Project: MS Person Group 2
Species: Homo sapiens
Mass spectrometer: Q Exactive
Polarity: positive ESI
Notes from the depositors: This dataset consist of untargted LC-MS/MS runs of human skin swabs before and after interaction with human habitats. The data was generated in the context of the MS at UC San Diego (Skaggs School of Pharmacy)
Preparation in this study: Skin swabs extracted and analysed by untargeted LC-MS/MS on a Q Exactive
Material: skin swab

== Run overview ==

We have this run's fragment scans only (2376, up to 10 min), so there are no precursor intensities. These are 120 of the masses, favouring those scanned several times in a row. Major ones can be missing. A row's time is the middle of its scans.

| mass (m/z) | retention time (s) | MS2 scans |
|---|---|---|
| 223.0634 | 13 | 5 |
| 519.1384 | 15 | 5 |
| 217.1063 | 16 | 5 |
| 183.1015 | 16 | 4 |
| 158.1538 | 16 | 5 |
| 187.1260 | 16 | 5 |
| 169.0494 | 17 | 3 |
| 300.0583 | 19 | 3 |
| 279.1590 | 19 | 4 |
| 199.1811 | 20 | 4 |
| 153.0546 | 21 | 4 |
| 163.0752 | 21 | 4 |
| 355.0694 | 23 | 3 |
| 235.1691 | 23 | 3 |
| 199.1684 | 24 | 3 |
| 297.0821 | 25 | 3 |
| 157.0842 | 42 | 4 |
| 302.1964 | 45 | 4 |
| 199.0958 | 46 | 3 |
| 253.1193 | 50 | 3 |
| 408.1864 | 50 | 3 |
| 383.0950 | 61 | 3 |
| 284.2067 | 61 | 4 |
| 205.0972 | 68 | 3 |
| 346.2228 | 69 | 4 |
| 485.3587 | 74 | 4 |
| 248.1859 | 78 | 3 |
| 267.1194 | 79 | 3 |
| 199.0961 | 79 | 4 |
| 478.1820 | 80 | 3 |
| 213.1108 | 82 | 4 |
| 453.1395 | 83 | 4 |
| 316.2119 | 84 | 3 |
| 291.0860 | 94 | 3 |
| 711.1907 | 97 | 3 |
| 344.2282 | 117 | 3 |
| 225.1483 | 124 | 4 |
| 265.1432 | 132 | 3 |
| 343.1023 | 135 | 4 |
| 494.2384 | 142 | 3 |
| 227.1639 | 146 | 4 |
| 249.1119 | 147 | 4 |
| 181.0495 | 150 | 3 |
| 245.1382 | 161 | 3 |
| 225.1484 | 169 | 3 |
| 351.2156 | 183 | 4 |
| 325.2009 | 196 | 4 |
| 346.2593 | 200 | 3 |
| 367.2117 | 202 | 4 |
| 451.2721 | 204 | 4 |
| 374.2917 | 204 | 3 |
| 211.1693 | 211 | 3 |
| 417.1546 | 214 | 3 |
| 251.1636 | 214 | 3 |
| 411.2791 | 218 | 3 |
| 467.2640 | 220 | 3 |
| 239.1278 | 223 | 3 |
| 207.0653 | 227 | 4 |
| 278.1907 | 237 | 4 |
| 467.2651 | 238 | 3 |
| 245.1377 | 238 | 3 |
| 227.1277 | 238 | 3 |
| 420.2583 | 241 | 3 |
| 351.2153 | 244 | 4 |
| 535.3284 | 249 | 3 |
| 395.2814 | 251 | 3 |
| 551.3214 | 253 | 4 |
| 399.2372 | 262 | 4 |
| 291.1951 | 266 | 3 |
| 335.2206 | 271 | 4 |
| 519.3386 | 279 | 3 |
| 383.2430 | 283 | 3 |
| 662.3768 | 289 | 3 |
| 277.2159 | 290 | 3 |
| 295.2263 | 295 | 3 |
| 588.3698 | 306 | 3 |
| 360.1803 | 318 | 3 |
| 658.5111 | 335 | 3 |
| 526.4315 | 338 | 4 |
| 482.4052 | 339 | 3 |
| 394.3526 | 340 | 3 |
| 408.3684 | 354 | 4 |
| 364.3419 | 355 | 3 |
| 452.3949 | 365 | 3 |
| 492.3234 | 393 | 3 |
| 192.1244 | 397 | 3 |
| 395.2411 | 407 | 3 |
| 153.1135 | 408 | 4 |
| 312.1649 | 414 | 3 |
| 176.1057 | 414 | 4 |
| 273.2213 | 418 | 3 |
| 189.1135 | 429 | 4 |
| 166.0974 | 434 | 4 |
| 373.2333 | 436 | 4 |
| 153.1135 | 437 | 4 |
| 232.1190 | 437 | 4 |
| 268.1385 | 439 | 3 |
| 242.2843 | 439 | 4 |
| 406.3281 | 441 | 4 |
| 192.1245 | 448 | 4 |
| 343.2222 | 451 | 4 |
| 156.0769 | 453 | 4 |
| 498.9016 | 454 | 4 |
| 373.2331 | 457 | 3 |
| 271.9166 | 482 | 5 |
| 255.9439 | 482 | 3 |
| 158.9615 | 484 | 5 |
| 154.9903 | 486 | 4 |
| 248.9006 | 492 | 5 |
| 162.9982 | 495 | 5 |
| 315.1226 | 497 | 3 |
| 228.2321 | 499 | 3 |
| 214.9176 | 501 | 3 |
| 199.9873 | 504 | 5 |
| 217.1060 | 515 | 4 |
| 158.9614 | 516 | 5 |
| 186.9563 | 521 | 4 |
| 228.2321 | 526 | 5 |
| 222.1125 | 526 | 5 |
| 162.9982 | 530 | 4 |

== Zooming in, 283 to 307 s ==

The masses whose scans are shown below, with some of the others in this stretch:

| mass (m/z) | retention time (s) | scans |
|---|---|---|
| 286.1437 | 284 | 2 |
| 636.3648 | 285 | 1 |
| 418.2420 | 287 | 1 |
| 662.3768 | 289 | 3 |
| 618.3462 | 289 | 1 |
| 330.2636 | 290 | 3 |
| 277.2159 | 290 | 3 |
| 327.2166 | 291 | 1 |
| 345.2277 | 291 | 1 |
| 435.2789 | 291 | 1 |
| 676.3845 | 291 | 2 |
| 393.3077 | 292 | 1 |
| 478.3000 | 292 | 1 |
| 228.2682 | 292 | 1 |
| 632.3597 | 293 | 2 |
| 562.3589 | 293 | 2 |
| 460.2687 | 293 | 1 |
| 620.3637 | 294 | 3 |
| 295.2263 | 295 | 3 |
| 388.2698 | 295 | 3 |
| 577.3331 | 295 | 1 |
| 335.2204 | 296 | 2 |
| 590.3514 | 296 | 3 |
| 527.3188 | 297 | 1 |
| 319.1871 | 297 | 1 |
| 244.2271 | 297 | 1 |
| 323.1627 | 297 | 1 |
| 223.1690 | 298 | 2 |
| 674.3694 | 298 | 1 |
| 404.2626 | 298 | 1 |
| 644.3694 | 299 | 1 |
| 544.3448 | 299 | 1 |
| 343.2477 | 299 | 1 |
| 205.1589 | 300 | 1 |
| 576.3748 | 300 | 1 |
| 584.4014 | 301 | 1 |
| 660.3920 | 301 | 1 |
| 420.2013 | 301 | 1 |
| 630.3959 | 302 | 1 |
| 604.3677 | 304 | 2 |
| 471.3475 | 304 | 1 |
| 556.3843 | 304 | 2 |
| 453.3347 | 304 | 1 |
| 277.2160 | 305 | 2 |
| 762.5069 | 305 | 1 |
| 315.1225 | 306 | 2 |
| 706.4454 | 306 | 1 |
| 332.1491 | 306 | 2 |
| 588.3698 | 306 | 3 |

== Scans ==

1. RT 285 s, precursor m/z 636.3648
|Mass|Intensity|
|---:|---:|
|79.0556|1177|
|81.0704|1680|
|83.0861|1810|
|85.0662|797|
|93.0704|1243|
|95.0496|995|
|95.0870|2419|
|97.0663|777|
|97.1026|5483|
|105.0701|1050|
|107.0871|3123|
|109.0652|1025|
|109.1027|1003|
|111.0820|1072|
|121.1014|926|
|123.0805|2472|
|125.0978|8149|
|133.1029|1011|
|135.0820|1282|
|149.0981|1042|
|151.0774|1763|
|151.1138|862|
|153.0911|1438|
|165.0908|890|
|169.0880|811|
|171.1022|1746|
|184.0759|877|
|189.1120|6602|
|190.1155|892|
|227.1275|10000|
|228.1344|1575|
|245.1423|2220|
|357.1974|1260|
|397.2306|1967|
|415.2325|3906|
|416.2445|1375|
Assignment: By mass alone: 171.1022 C9H15O3+, 121.1014 C9H13+, 109.0652 C7H9O+, 105.0701 C8H9+, 95.0496 C6H7O+, 93.0704 C7H9+, 83.0861 C6H11+, 81.0704 C6H9+.

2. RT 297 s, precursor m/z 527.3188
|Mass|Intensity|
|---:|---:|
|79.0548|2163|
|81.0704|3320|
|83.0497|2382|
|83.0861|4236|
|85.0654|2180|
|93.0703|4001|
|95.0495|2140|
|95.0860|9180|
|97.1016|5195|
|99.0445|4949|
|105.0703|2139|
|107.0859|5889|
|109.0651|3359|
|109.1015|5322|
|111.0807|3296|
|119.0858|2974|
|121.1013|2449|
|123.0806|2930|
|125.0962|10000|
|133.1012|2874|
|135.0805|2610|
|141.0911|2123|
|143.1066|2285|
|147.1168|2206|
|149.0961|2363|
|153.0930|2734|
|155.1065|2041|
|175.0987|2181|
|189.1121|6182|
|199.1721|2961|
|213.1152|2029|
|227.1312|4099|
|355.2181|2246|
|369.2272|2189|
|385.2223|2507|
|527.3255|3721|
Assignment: By mass alone: 149.0961 C10H13O+, 147.1168 C11H15+, 143.1066 C8H15O2+, 141.0911 C8H13O2+, 135.0805 C9H11O+, 133.1012 C10H13+, 121.1013 C9H13+, 119.0858 C9H11+, 111.0807 C7H11O+, 109.1015 C8H13+, 109.0651 C7H9O+, 107.0859 C8H11+, 105.0703 C8H9+, 99.0445 C5H7O2+, 97.1016 C7H13+, 95.0860 C7H11+, 95.0495 C6H7O+, 93.0703 C7H9+, 85.0654 C5H9O+, 83.0861 C6H11+, 83.0497 C5H7O+, 81.0704 C6H9+, 79.0548 C6H7+. Ranked ion formulas (unconfirmed): C26H48NaO9+ 0.13; C28H47O9+ 0.08.

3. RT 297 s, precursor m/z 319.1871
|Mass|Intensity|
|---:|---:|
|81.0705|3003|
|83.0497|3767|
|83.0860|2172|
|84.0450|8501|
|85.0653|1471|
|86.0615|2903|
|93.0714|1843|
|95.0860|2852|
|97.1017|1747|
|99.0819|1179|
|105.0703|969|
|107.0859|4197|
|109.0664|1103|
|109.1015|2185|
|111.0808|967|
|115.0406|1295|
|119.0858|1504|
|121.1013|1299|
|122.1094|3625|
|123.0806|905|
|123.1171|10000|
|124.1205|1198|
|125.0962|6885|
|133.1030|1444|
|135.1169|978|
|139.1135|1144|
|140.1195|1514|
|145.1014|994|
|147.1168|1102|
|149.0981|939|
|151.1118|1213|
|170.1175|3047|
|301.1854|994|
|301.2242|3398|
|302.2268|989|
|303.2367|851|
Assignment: By mass alone: 151.1118 C10H15O+, 147.1168 C11H15+, 135.1169 C10H15+, 123.1171 C9H15+, 121.1013 C9H13+, 119.0858 C9H11+, 111.0808 C7H11O+, 109.1015 C8H13+, 107.0859 C8H11+, 105.0703 C8H9+, 97.1017 C7H13+, 95.0860 C7H11+, 85.0653 C5H9O+, 84.0450 C4H6NO+, 83.0860 C6H11+, 83.0497 C5H7O+, 81.0705 C6H9+. Ranked ion formulas (unconfirmed): C14H27N2O6+ 0.13; C15H31N2OS2+ 0.13.

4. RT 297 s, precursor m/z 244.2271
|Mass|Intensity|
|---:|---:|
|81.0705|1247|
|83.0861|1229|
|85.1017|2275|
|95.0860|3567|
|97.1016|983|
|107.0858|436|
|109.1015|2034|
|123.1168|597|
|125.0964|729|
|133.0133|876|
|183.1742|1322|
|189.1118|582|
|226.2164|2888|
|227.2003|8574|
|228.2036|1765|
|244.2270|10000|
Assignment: [M+H]+ of C14H29NO2; a weak lead is N-lauroylethanolamine, CCCCCCCCCCCC(=O)NCCO or something close to it. (p = 0.51). Likely class: Organonitrogen compounds.
Peak assignments:
  81.0705 C6H9+
  83.0861 C6H11+ (loss of C8H19NO2)
  85.1017 C6H13+ (loss of C8H17NO2)
  95.0860 C7H11+
  97.1016 C7H13+ (loss of C7H17NO2)
  107.0858 C8H11+
  109.1015 C8H13+
  123.1168 C9H15+
  183.1742 C12H23O+ (loss of C2H7NO)
  226.2164 C14H28NO+ (loss of H2O)
  227.2003 C14H27O2+ (loss of NH3)
  244.2270 C14H30NO2+ (precursor)

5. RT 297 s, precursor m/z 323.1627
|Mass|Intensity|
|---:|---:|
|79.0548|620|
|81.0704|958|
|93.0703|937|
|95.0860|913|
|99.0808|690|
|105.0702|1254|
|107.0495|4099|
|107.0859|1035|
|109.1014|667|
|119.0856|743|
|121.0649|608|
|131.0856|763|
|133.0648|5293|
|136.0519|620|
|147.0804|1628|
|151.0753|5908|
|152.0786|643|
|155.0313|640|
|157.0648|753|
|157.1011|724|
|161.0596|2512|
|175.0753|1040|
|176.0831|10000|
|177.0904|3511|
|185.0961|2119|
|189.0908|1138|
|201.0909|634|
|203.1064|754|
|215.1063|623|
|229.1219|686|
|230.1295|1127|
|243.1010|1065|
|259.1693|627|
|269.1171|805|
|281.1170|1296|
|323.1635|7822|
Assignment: Mass differences fit C3H6 to 281.1170. By mass alone: 157.1011 C12H13+, 131.0856 C10H11+, 121.0649 C8H9O+, 119.0856 C9H11+, 109.1014 C8H13+, 107.0859 C8H11+, 107.0495 C7H7O+, 105.0702 C8H9+, 99.0808 C6H11O+, 95.0860 C7H11+, 93.0703 C7H9+, 81.0704 C6H9+, 79.0548 C6H7+. Ranked ion formulas (unconfirmed): C21H23O3+ 0.48.

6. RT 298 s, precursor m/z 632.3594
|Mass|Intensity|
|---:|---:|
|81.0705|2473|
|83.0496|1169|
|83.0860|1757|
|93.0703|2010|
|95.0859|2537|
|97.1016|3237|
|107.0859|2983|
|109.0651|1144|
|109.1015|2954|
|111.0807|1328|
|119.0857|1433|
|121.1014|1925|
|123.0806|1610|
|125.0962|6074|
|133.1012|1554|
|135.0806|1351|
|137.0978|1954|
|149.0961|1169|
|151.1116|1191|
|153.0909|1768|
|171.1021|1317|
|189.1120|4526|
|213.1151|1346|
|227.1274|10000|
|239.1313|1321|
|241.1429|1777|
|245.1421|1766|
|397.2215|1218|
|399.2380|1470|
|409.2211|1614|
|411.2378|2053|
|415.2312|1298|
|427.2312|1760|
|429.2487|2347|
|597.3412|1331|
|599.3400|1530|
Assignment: By mass alone: 171.1021 C9H15O3+, 149.0961 C10H13O+, 135.0806 C9H11O+, 133.1012 C10H13+, 121.1014 C9H13+, 119.0857 C9H11+, 111.0807 C7H11O+, 109.1015 C8H13+, 109.0651 C7H9O+, 107.0859 C8H11+, 97.1016 C7H13+, 95.0859 C7H11+, 93.0703 C7H9+, 83.0860 C6H11+, 83.0496 C5H7O+, 81.0705 C6H9+.

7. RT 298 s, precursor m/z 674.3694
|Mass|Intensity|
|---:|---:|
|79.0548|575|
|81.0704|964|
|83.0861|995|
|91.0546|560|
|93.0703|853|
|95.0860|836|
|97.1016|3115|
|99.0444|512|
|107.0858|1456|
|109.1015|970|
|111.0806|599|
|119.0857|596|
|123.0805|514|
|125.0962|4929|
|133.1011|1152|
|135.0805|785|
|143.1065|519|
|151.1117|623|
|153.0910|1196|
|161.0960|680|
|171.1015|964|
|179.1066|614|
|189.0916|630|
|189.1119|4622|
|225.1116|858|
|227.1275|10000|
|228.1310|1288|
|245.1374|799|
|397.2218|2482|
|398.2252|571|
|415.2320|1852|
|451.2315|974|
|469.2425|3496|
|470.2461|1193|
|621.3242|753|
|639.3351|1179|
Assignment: Mass differences fit H2O + NH3 to 639.3351. By mass alone: 151.1117 C10H15O+, 135.0805 C9H11O+, 133.1011 C10H13+, 119.0857 C9H11+, 111.0806 C7H11O+, 109.1015 C8H13+, 107.0858 C8H11+, 99.0444 C5H7O2+, 97.1016 C7H13+, 95.0860 C7H11+, 93.0703 C7H9+, 91.0546 C7H7+, 83.0861 C6H11+, 81.0704 C6H9+, 79.0548 C6H7+.

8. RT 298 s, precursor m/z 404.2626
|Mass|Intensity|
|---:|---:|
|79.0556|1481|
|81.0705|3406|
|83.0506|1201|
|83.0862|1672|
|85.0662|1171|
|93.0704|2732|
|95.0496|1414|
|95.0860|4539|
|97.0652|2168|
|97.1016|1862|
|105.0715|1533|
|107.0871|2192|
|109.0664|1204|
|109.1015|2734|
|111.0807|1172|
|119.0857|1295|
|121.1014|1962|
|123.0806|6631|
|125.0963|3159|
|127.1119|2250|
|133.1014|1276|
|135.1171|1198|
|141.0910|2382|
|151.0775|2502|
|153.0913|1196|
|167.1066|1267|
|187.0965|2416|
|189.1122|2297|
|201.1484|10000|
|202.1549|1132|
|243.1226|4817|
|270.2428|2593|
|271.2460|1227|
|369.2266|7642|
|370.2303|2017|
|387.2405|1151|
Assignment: Ion formula probably C20H38NO7+. (p = 0.81).
Peak assignments:
  81.0705 C6H9+
  83.0862 C6H11+
  93.0704 C7H9+
  95.0496 C6H7O+
  95.0860 C7H11+
  97.0652 C6H9O+
  97.1016 C7H13+
  109.1015 C8H13+
  111.0807 C7H11O+
  119.0857 C9H11+
  121.1014 C9H13+
  127.1119 C8H15O+
  133.1014 C10H13+
  135.1171 C10H15+
  141.0910 C8H13O2+
  153.0913 C9H13O2+
  167.1066 C10H15O2+
  187.0965 C9H15O4+
  189.1122 C9H17O4+
  201.1484 C11H21O3+
  243.1226 C12H19O5+ (loss of C8H19NO2)
  270.2428 C16H32NO2+ (loss of C4H6O5)
  369.2266 C20H33O6+ (loss of H2O + NH3)

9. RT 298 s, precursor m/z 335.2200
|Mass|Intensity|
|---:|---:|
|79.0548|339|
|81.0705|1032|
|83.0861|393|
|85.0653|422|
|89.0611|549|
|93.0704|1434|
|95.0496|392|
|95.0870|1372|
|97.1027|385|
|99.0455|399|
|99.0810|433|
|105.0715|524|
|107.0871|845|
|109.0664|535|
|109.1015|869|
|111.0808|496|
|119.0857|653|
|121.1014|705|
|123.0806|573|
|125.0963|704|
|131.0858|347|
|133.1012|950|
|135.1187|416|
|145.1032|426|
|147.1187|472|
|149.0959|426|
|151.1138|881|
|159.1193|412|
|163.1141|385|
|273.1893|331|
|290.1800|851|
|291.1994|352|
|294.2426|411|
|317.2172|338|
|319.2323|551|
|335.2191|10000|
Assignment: C18H32NaO4+; most likely C18H32O4 as [M+Na]+. No structure assigned. A better scan would help confirm this. (p = 0.74).
Peak assignments:
  79.0548 C6H7+
  81.0705 C6H9+
  83.0861 C6H11+
  85.0653 C5H9O+
  93.0704 C7H9+
  95.0496 C6H7O+
  99.0810 C6H11O+
  109.1015 C8H13+
  111.0808 C7H11O+
  119.0857 C9H11+
  121.1014 C9H13+
  131.0858 C10H11+
  133.1012 C10H13+
  149.0959 C10H13O+
  335.2191 C18H32NaO4+ (precursor)

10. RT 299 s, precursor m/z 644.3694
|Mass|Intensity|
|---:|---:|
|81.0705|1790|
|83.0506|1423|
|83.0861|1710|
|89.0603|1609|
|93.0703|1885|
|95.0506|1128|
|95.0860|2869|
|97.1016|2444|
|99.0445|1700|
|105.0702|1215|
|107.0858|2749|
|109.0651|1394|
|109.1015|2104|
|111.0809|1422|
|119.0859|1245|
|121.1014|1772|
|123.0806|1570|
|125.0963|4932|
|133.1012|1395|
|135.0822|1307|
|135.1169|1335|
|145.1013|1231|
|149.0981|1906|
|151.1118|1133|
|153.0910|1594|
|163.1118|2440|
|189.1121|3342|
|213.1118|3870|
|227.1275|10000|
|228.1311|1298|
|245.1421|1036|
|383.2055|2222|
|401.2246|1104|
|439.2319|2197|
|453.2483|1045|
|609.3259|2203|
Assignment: By mass alone: 163.1118 C11H15O+, 151.1118 C10H15O+, 145.1013 C11H13+, 135.1169 C10H15+, 133.1012 C10H13+, 121.1014 C9H13+, 119.0859 C9H11+, 111.0809 C7H11O+, 109.1015 C8H13+, 109.0651 C7H9O+, 107.0858 C8H11+, 105.0702 C8H9+, 99.0445 C5H7O2+, 97.1016 C7H13+, 95.0860 C7H11+, 93.0703 C7H9+, 89.0603 C4H9O2+, 83.0861 C6H11+, 81.0705 C6H9+.

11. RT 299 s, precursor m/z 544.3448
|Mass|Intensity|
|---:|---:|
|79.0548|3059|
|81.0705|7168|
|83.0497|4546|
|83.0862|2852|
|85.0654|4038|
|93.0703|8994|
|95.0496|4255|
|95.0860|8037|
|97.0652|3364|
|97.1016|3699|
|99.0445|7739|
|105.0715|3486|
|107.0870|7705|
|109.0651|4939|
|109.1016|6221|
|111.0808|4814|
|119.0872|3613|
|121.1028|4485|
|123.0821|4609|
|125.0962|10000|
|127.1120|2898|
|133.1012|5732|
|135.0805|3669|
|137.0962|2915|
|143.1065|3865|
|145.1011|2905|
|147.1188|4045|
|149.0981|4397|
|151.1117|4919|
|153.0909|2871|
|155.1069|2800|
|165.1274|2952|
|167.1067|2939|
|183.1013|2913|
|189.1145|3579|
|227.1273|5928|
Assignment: Ion formula probably C28H50NO9+. This ion alone may not settle the call. (p = 0.59).
Peak assignments:
  79.0548 C6H7+
  81.0705 C6H9+
  83.0497 C5H7O+
  83.0862 C6H11+
  85.0654 C5H9O+
  93.0703 C7H9+
  95.0496 C6H7O+
  95.0860 C7H11+
  97.0652 C6H9O+
  97.1016 C7H13+
  99.0445 C5H7O2+
  109.0651 C7H9O+
  109.1016 C8H13+
  111.0808 C7H11O+
  127.1120 C8H15O+
  133.1012 C10H13+
  135.0805 C9H11O+
  137.0962 C9H13O+
  143.1065 C8H15O2+
  145.1011 C11H13+
  151.1117 C10H15O+
  153.0909 C9H13O2+
  155.1069 C9H15O2+
  165.1274 C11H17O+
  167.1067 C10H15O2+
  183.1013 C10H15O3+
  189.1145 C12H15NO+•
  227.1273 C12H19O4+

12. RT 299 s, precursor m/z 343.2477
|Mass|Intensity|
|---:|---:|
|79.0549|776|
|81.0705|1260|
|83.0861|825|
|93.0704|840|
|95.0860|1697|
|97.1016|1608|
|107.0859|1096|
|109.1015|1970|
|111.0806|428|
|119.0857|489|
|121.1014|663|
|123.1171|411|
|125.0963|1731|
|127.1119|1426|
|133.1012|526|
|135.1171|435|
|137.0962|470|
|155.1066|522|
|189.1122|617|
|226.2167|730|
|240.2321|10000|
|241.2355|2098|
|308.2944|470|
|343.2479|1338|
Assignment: Ion formula C19H35O5+; adduct and structure open. This ion alone may not settle the call.

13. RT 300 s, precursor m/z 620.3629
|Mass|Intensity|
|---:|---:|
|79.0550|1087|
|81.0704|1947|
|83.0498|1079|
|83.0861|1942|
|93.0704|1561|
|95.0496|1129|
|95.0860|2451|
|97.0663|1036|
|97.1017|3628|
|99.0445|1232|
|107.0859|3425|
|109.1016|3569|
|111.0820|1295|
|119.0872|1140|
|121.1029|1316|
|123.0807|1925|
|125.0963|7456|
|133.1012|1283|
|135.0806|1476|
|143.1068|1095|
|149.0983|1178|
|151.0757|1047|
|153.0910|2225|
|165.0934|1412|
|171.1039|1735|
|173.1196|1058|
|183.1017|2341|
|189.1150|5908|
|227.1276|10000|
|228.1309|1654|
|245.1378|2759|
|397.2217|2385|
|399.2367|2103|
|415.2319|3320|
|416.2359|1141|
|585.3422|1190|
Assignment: Ion formula probably C30H54NO12+. (p = 0.88).
Peak assignments:
  79.0550 C6H7+
  81.0704 C6H9+
  83.0498 C5H7O+
  83.0861 C6H11+
  93.0704 C7H9+
  95.0496 C6H7O+
  95.0860 C7H11+
  97.1017 C7H13+
  99.0445 C5H7O2+
  107.0859 C8H11+
  109.1016 C8H13+
  133.1012 C10H13+
  135.0806 C9H11O+
  143.1068 C8H15O2+
  151.0757 C9H11O2+
  153.0910 C9H13O2+
  171.1039 C12H13N+•
  173.1196 C12H15N+•
  183.1017 C10H15O3+
  189.1150 C12H15NO+•
  227.1276 C12H19O4+
  245.1378 C12H21O5+
  397.2217 C21H33O7+
  399.2367 C21H35O7+
  415.2319 C21H35O8+

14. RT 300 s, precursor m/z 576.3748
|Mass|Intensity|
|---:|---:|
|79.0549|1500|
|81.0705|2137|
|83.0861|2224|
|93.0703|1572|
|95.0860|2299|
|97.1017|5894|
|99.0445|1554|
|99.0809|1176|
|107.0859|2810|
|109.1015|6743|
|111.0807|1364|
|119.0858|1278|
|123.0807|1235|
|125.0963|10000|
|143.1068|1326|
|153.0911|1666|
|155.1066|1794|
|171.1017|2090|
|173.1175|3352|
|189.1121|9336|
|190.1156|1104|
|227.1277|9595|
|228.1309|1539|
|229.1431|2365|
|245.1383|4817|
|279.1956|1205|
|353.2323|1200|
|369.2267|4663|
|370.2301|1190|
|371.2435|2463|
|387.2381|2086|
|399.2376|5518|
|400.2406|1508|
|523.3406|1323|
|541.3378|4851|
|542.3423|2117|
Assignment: Ion formula probably C29H54NO10+.
Peak assignments:
  79.0549 C6H7+
  81.0705 C6H9+
  83.0861 C6H11+
  93.0703 C7H9+
  95.0860 C7H11+
  97.1017 C7H13+
  99.0445 C5H7O2+
  99.0809 C6H11O+
  107.0859 C8H11+
  109.1015 C8H13+
  111.0807 C7H11O+
  119.0858 C9H11+
  143.1068 C8H15O2+
  153.0911 C9H13O2+
  155.1066 C9H15O2+
  171.1017 C9H15O3+
  173.1175 C9H17O3+
  189.1121 C9H17O4+
  227.1277 C12H19O4+
  229.1431 C12H21O4+
  245.1383 C12H21O5+
  279.1956 C17H27O3+
  353.2323 C20H33O5+
  369.2267 C20H33O6+
  371.2435 C20H35O6+
  387.2381 C20H35O7+ (loss of C9H19NO3)
  399.2376 C21H35O7+ (loss of C8H19NO3)
  541.3378 C29H49O9+ (loss of H2O + NH3)

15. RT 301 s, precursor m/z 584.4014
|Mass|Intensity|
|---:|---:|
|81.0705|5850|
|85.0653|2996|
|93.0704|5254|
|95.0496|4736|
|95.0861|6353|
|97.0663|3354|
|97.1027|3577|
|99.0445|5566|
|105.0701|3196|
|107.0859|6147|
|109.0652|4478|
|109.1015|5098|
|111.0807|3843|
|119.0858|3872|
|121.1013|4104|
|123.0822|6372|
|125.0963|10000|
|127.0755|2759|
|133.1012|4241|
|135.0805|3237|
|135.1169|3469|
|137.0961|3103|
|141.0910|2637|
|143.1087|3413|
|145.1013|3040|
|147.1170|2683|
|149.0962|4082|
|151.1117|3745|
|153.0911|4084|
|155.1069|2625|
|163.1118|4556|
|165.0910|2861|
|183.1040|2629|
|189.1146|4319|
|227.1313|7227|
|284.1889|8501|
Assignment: By mass alone: 163.1118 C11H15O+, 155.1069 C9H15O2+, 151.1117 C10H15O+, 149.0962 C10H13O+, 147.1170 C11H15+, 145.1013 C11H13+, 141.0910 C8H13O2+, 137.0961 C9H13O+, 135.1169 C10H15+, 135.0805 C9H11O+, 133.1012 C10H13+, 127.0755 C7H11O2+, 121.1013 C9H13+, 119.0858 C9H11+, 111.0807 C7H11O+, 109.1015 C8H13+, 109.0652 C7H9O+, 107.0859 C8H11+, 105.0701 C8H9+, 99.0445 C5H7O2+, 95.0861 C7H11+, 95.0496 C6H7O+, 93.0704 C7H9+, 85.0653 C5H9O+, 81.0705 C6H9+.

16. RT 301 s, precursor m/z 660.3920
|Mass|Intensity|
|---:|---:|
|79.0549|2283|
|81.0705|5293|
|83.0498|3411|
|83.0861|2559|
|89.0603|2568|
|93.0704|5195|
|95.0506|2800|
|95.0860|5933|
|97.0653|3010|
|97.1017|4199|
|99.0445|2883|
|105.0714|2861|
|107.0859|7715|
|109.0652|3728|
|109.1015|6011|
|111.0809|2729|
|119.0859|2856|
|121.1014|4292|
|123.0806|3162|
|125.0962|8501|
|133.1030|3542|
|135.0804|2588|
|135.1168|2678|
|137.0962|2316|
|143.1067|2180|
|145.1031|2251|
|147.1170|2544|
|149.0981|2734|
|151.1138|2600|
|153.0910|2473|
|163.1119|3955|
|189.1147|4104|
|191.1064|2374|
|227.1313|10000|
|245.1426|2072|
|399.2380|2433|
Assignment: By mass alone: 163.1119 C11H15O+, 147.1170 C11H15+, 143.1067 C8H15O2+, 137.0962 C9H13O+, 135.1168 C10H15+, 135.0804 C9H11O+, 121.1014 C9H13+, 119.0859 C9H11+, 111.0809 C7H11O+, 109.1015 C8H13+, 109.0652 C7H9O+, 107.0859 C8H11+, 99.0445 C5H7O2+, 97.1017 C7H13+, 97.0653 C6H9O+, 95.0860 C7H11+, 93.0704 C7H9+, 89.0603 C4H9O2+, 83.0861 C6H11+, 83.0498 C5H7O+, 81.0705 C6H9+, 79.0549 C6H7+.

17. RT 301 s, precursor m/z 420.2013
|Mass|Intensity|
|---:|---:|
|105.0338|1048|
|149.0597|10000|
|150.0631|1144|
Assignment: Tentatively 2-[2-[2-(2-benzoyloxyethoxy)ethoxy]ethoxy]ethyl benzoate, O=C(OCCOCCOCCOCCOC(=O)c1ccccc1)c1ccccc1 (C22H26O7, [M+NH4]+). (p = 0.66). Likely class: Benzene and substituted derivatives. A better scan would help confirm this.
Structure candidates for C22H26O7 [M+NH4]+, most likely first:
  0.66 2-[2-[2-(2-benzoyloxyethoxy)ethoxy]ethoxy]ethyl benzoate, O=C(OCCOCCOCCOCCOC(=O)c1ccccc1)c1ccccc1
  0.34 not listed
Peak assignments:
  105.0338 C7H5O+
  149.0597 C9H9O2+

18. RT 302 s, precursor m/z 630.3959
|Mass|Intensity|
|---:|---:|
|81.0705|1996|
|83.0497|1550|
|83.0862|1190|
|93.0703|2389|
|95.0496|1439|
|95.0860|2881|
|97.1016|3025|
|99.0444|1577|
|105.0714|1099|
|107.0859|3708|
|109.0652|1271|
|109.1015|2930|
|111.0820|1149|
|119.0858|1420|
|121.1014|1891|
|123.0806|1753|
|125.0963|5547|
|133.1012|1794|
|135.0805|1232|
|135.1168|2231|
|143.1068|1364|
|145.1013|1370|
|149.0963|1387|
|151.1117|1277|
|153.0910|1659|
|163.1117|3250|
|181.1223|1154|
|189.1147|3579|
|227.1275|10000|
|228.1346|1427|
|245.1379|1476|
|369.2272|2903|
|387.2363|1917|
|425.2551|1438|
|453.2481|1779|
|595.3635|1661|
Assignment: By mass alone: 151.1117 C10H15O+, 149.0963 C10H13O+, 145.1013 C11H13+, 143.1068 C8H15O2+, 135.1168 C10H15+, 135.0805 C9H11O+, 133.1012 C10H13+, 121.1014 C9H13+, 119.0858 C9H11+, 109.1015 C8H13+, 109.0652 C7H9O+, 107.0859 C8H11+, 99.0444 C5H7O2+, 97.1016 C7H13+, 95.0860 C7H11+, 95.0496 C6H7O+, 93.0703 C7H9+, 83.0862 C6H11+, 83.0497 C5H7O+, 81.0705 C6H9+. Ranked ion formulas (unconfirmed): C31H56N3O10+ 0.11.

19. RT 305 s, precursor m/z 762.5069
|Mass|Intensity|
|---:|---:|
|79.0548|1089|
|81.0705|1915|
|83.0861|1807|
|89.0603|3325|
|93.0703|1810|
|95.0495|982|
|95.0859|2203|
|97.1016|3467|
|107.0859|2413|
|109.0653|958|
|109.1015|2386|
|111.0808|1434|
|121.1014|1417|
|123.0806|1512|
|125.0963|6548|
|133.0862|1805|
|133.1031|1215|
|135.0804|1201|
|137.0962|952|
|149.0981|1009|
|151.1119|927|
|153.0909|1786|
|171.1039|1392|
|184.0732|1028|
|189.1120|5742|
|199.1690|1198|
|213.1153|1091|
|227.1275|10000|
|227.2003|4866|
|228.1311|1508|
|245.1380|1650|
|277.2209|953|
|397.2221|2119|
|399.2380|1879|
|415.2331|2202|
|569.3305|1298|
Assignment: By mass alone: 151.1119 C10H15O+, 137.0962 C9H13O+, 135.0804 C9H11O+, 133.0862 C6H13O3+, 121.1014 C9H13+, 111.0808 C7H11O+, 109.1015 C8H13+, 109.0653 C7H9O+, 107.0859 C8H11+, 97.1016 C7H13+, 95.0859 C7H11+, 95.0495 C6H7O+, 93.0703 C7H9+, 89.0603 C4H9O2+, 83.0861 C6H11+, 81.0705 C6H9+, 79.0548 C6H7+.

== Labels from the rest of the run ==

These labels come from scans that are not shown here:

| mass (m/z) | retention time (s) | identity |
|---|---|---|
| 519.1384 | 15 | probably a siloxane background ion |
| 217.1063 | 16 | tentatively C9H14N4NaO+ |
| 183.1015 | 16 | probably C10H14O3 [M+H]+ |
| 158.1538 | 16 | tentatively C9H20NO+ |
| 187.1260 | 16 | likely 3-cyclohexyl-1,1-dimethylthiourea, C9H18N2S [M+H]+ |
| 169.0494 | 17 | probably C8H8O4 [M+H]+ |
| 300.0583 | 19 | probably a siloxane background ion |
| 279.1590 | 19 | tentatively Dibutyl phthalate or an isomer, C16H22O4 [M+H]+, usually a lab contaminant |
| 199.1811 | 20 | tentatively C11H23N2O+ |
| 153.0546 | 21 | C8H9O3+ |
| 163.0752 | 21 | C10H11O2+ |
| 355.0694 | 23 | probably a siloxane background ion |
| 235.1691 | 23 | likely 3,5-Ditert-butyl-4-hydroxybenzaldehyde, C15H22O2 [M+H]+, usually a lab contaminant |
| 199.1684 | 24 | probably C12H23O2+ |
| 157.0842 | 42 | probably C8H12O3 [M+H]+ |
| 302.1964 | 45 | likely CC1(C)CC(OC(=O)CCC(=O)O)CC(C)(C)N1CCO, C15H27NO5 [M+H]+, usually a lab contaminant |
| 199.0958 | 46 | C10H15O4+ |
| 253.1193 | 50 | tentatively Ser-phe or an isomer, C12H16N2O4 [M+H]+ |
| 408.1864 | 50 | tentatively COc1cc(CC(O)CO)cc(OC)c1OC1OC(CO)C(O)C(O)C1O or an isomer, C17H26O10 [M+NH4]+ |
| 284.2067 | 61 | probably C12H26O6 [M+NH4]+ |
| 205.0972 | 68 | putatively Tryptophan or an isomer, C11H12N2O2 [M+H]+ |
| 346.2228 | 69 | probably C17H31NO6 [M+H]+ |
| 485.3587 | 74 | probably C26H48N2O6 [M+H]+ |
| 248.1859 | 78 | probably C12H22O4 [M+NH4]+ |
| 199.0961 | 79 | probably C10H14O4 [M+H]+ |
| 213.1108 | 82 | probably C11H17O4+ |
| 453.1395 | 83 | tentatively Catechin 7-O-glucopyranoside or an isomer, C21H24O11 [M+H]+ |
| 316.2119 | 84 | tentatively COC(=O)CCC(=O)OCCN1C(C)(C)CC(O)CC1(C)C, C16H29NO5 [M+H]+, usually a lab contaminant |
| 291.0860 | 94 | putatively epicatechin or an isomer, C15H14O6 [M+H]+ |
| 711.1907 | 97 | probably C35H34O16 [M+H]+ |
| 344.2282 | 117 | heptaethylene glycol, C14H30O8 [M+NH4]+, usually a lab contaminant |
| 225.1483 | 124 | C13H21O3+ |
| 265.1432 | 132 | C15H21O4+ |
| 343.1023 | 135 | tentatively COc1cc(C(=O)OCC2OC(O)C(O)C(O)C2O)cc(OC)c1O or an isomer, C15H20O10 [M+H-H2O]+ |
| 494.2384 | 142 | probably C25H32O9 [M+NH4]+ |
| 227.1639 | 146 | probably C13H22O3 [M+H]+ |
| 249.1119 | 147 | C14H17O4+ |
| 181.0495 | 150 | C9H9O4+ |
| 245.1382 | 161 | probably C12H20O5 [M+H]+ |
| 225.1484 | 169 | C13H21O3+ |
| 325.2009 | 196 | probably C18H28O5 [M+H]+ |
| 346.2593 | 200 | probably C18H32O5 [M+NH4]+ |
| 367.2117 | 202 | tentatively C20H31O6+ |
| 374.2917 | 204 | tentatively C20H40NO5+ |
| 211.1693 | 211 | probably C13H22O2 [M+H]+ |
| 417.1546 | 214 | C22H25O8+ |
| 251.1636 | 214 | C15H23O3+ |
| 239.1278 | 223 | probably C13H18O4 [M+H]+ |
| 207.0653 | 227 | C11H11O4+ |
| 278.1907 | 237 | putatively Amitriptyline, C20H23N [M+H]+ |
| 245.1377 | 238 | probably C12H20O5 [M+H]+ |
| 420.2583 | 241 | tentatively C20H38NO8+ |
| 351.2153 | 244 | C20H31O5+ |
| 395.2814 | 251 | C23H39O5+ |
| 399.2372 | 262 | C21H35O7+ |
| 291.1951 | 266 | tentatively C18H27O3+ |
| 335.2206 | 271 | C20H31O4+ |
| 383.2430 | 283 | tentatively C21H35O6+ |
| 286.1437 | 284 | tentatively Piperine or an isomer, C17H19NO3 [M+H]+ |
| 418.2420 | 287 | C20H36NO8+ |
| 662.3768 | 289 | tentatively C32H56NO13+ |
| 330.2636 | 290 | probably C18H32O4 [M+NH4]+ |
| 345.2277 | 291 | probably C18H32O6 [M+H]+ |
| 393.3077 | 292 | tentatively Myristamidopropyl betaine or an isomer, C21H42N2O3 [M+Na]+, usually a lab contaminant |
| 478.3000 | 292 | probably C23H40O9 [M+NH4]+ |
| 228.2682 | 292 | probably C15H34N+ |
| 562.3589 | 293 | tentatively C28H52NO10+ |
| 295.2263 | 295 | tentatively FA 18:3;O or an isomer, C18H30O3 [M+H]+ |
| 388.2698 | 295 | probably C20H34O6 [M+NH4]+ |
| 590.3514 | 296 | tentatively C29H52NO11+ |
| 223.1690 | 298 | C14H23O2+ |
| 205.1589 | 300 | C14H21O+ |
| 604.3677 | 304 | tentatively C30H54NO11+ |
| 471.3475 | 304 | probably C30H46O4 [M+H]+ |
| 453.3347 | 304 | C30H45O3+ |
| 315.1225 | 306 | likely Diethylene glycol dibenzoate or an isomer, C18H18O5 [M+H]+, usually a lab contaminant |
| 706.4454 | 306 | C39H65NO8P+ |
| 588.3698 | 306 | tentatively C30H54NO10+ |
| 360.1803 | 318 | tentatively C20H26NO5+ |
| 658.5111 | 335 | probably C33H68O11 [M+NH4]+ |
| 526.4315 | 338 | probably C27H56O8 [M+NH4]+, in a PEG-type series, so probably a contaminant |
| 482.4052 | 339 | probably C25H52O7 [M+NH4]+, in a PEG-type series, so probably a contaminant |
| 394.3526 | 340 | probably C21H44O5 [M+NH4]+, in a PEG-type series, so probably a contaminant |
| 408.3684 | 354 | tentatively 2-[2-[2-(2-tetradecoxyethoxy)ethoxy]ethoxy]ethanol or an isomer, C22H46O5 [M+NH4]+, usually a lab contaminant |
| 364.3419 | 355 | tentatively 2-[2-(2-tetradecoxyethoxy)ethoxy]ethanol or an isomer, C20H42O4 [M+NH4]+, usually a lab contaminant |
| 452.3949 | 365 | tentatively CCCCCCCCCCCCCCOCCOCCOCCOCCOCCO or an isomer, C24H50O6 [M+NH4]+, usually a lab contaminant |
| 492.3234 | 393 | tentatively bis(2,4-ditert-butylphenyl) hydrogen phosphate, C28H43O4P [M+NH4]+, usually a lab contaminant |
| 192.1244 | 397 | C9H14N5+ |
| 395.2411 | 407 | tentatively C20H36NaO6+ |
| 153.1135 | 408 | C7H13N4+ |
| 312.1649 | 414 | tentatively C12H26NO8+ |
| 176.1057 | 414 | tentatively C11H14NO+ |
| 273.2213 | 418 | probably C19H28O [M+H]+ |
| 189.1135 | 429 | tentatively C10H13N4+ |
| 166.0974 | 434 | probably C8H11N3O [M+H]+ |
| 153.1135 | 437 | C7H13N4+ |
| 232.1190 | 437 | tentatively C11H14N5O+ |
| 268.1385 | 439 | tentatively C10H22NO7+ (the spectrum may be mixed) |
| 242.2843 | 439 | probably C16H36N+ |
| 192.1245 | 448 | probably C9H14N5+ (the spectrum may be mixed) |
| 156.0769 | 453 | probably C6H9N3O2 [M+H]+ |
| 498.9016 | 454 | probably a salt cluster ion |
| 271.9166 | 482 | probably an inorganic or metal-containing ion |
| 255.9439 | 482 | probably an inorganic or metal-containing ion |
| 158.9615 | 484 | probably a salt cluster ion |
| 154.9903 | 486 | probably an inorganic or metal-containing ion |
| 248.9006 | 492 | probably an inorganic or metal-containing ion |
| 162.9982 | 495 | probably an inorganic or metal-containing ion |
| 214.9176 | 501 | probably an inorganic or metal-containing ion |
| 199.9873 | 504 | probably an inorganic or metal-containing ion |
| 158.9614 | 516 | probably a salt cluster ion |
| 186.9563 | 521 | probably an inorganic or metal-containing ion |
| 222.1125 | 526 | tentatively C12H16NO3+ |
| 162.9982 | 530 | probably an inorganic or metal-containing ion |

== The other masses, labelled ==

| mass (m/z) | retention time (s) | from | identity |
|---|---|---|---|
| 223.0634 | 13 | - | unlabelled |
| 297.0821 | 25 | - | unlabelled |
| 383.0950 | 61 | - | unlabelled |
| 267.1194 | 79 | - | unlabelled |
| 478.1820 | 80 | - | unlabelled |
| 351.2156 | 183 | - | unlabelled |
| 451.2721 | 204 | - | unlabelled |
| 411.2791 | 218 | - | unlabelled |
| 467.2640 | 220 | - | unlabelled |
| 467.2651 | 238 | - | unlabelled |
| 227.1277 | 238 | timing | probably [M+H-H2O]+ of the molecule that gives 245.1377 (C12H20O5) |
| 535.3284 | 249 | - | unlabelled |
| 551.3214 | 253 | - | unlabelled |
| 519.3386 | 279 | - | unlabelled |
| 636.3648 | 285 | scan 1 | unlabelled |
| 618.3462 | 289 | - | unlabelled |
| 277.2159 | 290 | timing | probably [M+H-H2O]+ of the molecule that gives 295.2263 (tentatively FA 18:3;O or an isomer) |
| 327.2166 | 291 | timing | probably [M+H-H2O]+ of the molecule that gives 345.2277 (C18H32O6) |
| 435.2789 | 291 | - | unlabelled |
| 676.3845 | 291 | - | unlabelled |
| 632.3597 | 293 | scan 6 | unlabelled |
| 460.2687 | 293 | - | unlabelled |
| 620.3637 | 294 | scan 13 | tentatively C30H54NO12+ |
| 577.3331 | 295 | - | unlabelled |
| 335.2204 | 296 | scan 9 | probably C18H32O4 [M+Na]+ |
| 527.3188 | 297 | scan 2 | unlabelled |
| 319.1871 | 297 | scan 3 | unlabelled |
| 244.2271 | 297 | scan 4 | tentatively N-lauroylethanolamine or an isomer, C14H29NO2 [M+H]+ |
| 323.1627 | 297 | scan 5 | unlabelled |
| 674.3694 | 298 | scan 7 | unlabelled |
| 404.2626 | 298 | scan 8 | tentatively C20H38NO7+ |
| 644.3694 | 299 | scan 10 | unlabelled |
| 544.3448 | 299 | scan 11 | tentatively C28H50NO9+ |
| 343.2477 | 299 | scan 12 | probably C19H35O5+ |
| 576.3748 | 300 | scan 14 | tentatively C29H54NO10+ |
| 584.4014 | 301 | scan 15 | unlabelled |
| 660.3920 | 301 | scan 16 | unlabelled |
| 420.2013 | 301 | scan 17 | tentatively 2-[2-[2-(2-benzoyloxyethoxy)ethoxy]ethoxy]ethyl benzoate, C22H26O7 [M+NH4]+, usually a lab contaminant |
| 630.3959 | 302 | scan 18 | unlabelled |
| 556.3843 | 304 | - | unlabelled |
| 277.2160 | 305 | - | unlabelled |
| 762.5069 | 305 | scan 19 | unlabelled |
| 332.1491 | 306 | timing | probably [M+NH4]+ of the molecule that gives 315.1225 (likely Diethylene glycol dibenzoate or an isomer), usually a lab contaminant |
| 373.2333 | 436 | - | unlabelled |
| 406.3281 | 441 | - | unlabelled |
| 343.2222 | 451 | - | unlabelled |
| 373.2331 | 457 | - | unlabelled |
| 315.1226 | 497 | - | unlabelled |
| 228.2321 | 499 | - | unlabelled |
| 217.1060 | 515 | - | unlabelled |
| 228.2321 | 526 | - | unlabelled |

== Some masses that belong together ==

- At 238 s, 2 masses probably come from one molecule, C12H20O5: 245.1377 [M+H]+ and 227.1277 [M+H-H2O]+.
- At 291 s, 2 masses probably come from one molecule, C18H32O6: 345.2277 [M+H]+ and 327.2166 [M+H-H2O]+.
- At 295 s, 2 masses probably come from one molecule, tentatively FA 18:3;O or an isomer (C18H30O3): 295.2263 [M+H]+ and 277.2159 [M+H-H2O]+.
- At 306 s, 2 masses probably come from one molecule, likely Diethylene glycol dibenzoate or an isomer (C18H18O5), usually a lab contaminant: 315.1225 [M+H]+ and 332.1491 [M+NH4]+.